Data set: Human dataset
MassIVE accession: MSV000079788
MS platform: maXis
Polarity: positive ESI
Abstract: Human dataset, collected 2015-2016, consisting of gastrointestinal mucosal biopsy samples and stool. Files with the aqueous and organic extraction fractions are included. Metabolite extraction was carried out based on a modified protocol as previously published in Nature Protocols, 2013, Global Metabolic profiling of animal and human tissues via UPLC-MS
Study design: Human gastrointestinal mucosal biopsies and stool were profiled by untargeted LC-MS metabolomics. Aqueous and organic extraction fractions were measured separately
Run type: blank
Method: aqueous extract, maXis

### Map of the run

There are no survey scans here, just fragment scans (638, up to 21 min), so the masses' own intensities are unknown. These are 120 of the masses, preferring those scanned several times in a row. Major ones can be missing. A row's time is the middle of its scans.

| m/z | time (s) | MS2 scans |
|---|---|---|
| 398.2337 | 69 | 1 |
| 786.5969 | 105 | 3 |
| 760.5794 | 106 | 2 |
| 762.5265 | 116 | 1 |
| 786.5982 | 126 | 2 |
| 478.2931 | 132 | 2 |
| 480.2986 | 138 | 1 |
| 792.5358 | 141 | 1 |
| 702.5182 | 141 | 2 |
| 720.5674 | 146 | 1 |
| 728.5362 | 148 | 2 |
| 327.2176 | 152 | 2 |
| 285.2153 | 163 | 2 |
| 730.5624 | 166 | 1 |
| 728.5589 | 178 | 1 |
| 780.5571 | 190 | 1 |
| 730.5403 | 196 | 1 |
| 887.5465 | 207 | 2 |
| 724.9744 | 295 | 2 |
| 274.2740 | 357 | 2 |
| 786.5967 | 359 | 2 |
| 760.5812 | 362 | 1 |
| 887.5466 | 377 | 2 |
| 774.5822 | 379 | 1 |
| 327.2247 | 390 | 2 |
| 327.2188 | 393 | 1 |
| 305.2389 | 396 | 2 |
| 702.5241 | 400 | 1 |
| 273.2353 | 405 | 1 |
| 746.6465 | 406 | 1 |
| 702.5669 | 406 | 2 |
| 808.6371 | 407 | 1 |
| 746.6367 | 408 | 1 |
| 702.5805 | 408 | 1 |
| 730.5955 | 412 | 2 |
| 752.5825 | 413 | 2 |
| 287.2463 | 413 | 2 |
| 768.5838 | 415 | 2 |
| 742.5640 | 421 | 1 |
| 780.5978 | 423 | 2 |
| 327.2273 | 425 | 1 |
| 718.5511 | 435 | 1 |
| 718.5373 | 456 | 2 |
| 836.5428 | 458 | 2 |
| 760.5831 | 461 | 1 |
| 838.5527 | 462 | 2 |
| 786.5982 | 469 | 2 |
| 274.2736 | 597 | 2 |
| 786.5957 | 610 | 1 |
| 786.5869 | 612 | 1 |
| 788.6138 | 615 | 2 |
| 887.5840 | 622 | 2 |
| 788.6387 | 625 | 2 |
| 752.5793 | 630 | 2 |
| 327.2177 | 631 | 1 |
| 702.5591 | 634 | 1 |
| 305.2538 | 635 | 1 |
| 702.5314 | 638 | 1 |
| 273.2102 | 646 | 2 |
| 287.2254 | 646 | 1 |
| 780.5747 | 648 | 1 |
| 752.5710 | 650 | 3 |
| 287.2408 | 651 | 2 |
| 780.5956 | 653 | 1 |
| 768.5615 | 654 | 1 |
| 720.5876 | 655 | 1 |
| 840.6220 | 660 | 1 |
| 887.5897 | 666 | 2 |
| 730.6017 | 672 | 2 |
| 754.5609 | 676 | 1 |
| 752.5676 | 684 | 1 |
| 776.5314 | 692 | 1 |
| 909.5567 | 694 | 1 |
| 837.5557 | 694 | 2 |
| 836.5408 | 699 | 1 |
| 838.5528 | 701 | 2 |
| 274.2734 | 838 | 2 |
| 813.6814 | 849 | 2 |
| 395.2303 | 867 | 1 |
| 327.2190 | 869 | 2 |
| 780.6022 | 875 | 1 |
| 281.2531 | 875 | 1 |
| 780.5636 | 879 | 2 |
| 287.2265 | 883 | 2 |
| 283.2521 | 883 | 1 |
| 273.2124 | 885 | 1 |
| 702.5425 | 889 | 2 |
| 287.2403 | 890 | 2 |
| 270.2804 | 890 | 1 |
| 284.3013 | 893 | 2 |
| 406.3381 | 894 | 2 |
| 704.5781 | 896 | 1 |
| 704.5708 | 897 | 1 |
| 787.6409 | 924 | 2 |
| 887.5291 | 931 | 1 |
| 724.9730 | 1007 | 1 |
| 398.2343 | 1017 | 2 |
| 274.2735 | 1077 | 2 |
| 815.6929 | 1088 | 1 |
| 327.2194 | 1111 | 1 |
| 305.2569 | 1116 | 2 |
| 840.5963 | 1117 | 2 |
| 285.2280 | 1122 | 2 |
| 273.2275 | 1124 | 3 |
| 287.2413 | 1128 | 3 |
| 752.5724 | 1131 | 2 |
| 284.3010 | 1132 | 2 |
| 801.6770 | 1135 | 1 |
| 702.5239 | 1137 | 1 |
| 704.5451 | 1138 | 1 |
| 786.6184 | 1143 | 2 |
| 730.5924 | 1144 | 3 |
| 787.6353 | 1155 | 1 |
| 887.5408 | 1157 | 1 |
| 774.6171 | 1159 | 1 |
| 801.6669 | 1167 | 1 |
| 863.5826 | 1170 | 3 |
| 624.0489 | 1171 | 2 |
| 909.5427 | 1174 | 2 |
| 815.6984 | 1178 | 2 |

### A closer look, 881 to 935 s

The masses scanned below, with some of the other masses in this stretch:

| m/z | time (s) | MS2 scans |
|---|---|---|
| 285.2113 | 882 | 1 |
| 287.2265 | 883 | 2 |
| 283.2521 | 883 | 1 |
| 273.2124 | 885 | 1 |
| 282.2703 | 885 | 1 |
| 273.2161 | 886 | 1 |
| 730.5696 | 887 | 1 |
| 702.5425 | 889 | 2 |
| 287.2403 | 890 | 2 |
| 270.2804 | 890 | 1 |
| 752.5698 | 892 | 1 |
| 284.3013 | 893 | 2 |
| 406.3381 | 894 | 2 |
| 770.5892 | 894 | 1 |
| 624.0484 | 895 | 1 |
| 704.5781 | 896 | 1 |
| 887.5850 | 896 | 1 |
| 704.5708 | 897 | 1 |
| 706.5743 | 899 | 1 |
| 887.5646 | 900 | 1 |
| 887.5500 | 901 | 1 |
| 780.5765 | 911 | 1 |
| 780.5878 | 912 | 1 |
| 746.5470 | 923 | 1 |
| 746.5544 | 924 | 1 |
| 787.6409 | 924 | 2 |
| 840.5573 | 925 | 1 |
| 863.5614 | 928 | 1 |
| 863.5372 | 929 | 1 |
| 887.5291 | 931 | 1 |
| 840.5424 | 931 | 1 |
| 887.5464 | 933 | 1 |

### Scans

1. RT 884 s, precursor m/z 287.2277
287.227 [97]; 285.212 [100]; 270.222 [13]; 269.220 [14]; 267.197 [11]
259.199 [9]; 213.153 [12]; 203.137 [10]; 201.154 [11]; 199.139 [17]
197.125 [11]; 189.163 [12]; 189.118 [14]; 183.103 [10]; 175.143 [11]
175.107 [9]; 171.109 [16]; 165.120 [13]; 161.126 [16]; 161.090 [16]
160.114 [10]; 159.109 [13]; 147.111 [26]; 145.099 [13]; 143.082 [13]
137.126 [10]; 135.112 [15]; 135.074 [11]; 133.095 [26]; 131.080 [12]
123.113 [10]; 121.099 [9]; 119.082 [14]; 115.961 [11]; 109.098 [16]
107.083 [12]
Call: Small ions: 135.112 C5H15N2O2+.

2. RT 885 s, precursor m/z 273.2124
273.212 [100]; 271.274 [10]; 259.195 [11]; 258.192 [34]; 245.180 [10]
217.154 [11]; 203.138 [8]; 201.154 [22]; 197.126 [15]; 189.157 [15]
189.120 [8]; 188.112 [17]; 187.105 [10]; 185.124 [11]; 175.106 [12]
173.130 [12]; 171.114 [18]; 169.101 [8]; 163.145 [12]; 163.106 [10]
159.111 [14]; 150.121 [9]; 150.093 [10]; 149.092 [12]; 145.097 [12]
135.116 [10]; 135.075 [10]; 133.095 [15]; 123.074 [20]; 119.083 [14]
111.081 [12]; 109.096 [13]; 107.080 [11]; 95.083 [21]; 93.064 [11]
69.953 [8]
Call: Neutral losses: C2H4 to 245.180. Small ions: 107.080 C3H11N2O2+.

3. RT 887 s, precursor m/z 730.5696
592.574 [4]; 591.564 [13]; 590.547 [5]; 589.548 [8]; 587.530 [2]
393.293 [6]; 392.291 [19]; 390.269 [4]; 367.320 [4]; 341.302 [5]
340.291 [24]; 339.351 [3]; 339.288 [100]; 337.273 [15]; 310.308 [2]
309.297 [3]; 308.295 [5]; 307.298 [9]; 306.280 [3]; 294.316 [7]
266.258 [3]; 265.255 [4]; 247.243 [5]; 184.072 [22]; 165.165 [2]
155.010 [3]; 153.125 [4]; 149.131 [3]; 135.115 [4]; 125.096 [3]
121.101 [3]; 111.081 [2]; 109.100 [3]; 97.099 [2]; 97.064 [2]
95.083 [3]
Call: Composition C41H81NO7P+; not identified further. Confidence 0.99. Likely class: Glycerophospholipids.
Fragment ions:
  247.243 = C18H31+
  294.316 = C20H40N+
  307.298 = C21H39O+
  308.295 = C20H38NO+
  337.273 = C21H37O3+
  339.288 = C21H39O3+
  341.302 = C21H41O3+
  367.320 = C23H43O3+
  590.547 = C38H72NO3+

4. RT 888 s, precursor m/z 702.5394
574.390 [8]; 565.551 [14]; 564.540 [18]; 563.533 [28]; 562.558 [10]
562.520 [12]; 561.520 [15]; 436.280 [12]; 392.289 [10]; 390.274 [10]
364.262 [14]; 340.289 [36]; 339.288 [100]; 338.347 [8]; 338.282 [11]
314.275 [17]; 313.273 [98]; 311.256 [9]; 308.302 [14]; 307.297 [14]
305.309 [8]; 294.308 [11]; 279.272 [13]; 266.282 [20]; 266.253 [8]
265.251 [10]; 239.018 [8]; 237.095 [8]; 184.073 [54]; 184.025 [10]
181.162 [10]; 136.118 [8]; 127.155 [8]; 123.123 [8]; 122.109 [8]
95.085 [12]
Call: Composition C39H77NO7P+; not identified further. Confidence 0.97. Likely class: Glycerophospholipids.
Fragment ions:
  95.085 = C7H11+
  265.251 = C18H33O+
  266.282 = C18H36N+
  307.297 = C21H39O+
  311.256 = C19H35O3+
  313.273 = C19H37O3+
  339.288 = C21H39O3+
  390.274 = C20H41NO4P+
  392.289 = C20H43NO4P+
  436.280 = C21H43NO6P+
  561.520 = C37H69O3+
  562.520 = C36H68NO3+
  565.551 = C37H73O3+

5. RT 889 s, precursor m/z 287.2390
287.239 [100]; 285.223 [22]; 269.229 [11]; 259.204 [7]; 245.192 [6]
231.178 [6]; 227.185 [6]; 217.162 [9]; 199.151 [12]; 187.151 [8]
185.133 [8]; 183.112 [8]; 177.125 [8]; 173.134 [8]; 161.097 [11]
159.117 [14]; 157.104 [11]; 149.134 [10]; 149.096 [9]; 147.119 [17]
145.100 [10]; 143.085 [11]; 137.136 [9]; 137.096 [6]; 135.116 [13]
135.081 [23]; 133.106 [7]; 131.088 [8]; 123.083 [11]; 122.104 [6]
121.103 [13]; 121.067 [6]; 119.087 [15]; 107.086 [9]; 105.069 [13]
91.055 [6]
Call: Neutral losses: H2O to 269.229, C3H6 to 245.192. Small ions: 159.117 C12H15+, 143.085 C11H11+, 107.086 C8H11+, 91.055 C7H7+.

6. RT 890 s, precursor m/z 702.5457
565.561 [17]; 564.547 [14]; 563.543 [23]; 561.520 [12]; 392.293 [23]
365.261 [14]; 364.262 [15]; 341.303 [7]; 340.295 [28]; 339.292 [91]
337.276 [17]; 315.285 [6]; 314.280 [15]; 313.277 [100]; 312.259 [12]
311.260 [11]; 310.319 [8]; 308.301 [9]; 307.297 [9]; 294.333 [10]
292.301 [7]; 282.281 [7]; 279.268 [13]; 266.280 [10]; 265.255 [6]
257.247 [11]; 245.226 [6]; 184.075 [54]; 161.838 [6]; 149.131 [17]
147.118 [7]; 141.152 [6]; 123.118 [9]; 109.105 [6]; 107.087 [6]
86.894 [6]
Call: Ion formula probably C39H77NO7P+. Confidence 0.89. Likely class: Glycerophospholipids.
Fragment ions:
  123.118 = C9H15+
  147.118 = C11H15+
  149.131 = C11H17+
  245.226 = C18H29+
  257.247 = C16H33O2+
  279.268 = C19H35O+
  292.301 = C20H38N+
  307.297 = C21H39O+
  341.303 = C21H41O3+
  392.293 = C20H43NO4P+
  561.520 = C37H69O3+
  563.543 = C37H71O3+

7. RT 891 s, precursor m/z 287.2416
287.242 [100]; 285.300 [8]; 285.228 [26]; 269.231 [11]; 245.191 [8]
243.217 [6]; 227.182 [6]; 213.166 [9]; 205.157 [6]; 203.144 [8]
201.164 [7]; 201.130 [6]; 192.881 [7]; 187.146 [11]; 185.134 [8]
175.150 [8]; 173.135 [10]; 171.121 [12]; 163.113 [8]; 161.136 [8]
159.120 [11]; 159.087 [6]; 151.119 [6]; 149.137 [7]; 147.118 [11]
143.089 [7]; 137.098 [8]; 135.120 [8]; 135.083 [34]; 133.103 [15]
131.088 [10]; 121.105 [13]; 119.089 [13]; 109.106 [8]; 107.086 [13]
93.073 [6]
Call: Ion formula probably C14H31N4O2+. This spectrum alone may not be enough to confirm it.

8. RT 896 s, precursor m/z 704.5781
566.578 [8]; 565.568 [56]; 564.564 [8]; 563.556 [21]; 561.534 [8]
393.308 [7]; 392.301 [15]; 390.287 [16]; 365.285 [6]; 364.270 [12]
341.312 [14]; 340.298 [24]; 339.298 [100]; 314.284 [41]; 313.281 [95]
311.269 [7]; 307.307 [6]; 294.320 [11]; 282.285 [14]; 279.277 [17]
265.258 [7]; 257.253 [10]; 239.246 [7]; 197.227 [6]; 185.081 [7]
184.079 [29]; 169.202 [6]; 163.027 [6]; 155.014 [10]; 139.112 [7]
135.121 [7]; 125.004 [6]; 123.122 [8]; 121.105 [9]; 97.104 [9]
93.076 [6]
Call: Neutral losses: C2H8NO4P to 563.556. Small ions: 139.112 C9H15O+.

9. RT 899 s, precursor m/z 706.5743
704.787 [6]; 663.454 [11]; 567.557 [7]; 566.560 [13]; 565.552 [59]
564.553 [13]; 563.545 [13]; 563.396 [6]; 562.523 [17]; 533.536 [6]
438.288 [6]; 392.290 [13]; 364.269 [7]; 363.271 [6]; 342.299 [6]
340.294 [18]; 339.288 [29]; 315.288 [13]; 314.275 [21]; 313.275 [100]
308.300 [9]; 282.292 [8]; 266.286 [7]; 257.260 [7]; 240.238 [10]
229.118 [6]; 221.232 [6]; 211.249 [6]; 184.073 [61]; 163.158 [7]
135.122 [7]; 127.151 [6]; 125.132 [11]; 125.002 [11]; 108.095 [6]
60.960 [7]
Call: Ion formula probably C39H81NO7P+. Confidence 0.74. Likely class: Glycerophospholipids.
Fragment ions:
  125.132 = C9H17+
  229.118 = C8H22O5P+
  313.275 = C19H37O3+
  315.288 = C19H39O3+
  339.288 = C21H39O3+
  342.299 = C20H40NO3+
  392.290 = C20H43NO4P+
  565.552 = C37H73O3+

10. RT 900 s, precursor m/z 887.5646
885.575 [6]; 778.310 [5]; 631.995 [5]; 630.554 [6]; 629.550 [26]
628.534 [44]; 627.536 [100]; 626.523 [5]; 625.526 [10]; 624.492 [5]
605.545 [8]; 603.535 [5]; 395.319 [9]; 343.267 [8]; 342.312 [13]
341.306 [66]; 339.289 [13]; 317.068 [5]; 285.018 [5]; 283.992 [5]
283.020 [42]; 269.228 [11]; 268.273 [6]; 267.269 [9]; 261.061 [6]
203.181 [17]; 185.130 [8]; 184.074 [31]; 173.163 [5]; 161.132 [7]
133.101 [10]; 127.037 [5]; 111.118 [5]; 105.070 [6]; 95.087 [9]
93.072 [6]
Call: Small ions: 161.132 C12H17+, 133.101 C10H13+, 105.070 C8H9+.

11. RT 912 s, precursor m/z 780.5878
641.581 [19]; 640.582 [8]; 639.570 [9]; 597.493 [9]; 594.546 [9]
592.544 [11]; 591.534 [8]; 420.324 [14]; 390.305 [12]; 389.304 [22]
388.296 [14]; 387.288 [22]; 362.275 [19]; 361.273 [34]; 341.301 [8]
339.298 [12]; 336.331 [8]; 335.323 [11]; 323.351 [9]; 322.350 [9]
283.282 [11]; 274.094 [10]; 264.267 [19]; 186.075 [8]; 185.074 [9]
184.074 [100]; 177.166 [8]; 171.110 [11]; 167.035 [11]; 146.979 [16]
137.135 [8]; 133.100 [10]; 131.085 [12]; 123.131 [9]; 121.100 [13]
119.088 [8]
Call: Ion formula probably C45H83NO7P+. Confidence 0.74. Likely class: Glycerophospholipids.
Fragment ions:
  121.100 = C9H13+
  131.085 = C10H11+
  133.100 = C10H13+
  186.075 = C8H12NO4+
  264.267 = C18H34N+
  341.301 = C21H41O3+
  361.273 = C23H37O3+
  387.288 = C25H39O3+
  389.304 = C25H41O3+
  591.534 = C38H71O4+
  594.546 = C37H72NO4+
  639.570 = C43H75O3+

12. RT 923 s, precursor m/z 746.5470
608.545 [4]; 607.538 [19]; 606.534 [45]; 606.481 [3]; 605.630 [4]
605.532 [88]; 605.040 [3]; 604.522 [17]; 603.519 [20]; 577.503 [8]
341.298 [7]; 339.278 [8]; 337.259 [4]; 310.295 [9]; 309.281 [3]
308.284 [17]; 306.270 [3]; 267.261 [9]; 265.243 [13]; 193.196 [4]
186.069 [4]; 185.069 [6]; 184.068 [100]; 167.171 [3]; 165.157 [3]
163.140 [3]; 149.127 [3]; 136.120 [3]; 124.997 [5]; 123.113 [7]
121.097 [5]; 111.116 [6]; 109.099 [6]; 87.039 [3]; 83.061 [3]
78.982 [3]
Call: Neutral losses: C2H8NO4P to 605.532. Small ions: 111.116 C8H15+.

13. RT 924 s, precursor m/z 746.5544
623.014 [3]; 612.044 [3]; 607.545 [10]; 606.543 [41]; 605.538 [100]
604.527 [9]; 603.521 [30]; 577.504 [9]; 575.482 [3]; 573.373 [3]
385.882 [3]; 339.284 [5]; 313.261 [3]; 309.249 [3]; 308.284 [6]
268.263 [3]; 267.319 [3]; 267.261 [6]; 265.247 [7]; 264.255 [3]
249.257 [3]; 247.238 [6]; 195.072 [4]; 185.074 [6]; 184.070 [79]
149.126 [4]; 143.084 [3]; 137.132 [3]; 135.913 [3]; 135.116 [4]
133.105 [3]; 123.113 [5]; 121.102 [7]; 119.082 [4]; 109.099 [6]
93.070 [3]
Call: Neutral losses: C2H8NO4P to 605.538. Small ions: 121.102 C9H13+.

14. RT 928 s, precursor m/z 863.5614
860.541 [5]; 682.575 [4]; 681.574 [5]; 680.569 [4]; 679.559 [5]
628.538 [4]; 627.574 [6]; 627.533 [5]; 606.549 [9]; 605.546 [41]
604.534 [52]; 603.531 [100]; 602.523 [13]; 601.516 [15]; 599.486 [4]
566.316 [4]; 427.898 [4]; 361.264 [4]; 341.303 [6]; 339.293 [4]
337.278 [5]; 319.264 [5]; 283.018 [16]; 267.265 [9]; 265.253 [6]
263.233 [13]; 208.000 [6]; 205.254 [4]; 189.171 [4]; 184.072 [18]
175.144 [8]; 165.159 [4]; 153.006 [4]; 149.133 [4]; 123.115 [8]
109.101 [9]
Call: C45H84O13P+; most likely C45H83O13P as [M+H]+. No structure assigned. Confidence 0.74. Likely class: Glycerophospholipids.
Fragment ions:
  109.101 = C8H13+
  123.115 = C9H15+
  149.133 = C11H17+
  265.253 = C18H33O+
  267.265 = C18H35O+
  319.264 = C21H35O2+
  341.303 = C21H41O3+
  599.486 = C35H67O7+
  601.516 = C39H69O4+
  603.531 = C39H71O4+
  605.546 = C39H73O4+
  627.533 = C41H71O4+
  627.574 = C42H75O3+
  679.559 = C38H80O7P+

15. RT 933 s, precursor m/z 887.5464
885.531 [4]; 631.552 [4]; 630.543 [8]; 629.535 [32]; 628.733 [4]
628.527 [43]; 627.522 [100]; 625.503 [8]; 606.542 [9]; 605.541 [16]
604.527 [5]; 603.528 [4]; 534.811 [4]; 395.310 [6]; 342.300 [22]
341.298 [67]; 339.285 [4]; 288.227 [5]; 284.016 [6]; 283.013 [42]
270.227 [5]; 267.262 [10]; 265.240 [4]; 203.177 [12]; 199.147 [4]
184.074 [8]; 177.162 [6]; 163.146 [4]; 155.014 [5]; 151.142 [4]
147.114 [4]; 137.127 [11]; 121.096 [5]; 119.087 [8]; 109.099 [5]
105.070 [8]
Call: Small ions: 121.096 C4H13N2O2+, 105.070 C8H9+.

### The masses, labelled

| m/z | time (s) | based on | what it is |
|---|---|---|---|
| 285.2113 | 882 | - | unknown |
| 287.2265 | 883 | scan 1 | unknown |
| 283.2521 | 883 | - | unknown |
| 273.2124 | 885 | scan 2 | unknown |
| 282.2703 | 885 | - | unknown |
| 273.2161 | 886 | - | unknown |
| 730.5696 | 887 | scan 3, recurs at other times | C41H81NO7P+ (perhaps background, or a peak's tail) |
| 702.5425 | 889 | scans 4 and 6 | C39H77NO7P+ |
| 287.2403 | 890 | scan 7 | tentatively C14H31N4O2+ |
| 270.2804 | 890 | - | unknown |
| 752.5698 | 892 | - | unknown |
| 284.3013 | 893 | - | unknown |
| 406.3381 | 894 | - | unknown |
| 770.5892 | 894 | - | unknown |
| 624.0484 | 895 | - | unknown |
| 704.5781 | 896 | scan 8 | unknown |
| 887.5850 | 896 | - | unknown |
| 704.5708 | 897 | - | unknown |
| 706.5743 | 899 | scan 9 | tentatively C39H81NO7P+ |
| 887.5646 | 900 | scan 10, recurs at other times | unknown (perhaps background, or a peak's tail) |
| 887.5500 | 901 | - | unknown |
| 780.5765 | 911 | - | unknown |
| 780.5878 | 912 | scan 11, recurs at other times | tentatively C45H83NO7P+ (perhaps background, or a peak's tail) |
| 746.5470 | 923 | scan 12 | unknown |
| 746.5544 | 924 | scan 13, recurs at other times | unknown (perhaps background, or a peak's tail) |
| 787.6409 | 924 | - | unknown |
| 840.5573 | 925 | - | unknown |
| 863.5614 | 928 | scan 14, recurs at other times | probably C45H83O13P [M+H]+ (perhaps background, or a peak's tail) |
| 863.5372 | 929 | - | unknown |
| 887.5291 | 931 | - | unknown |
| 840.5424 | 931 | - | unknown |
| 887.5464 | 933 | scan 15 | unknown |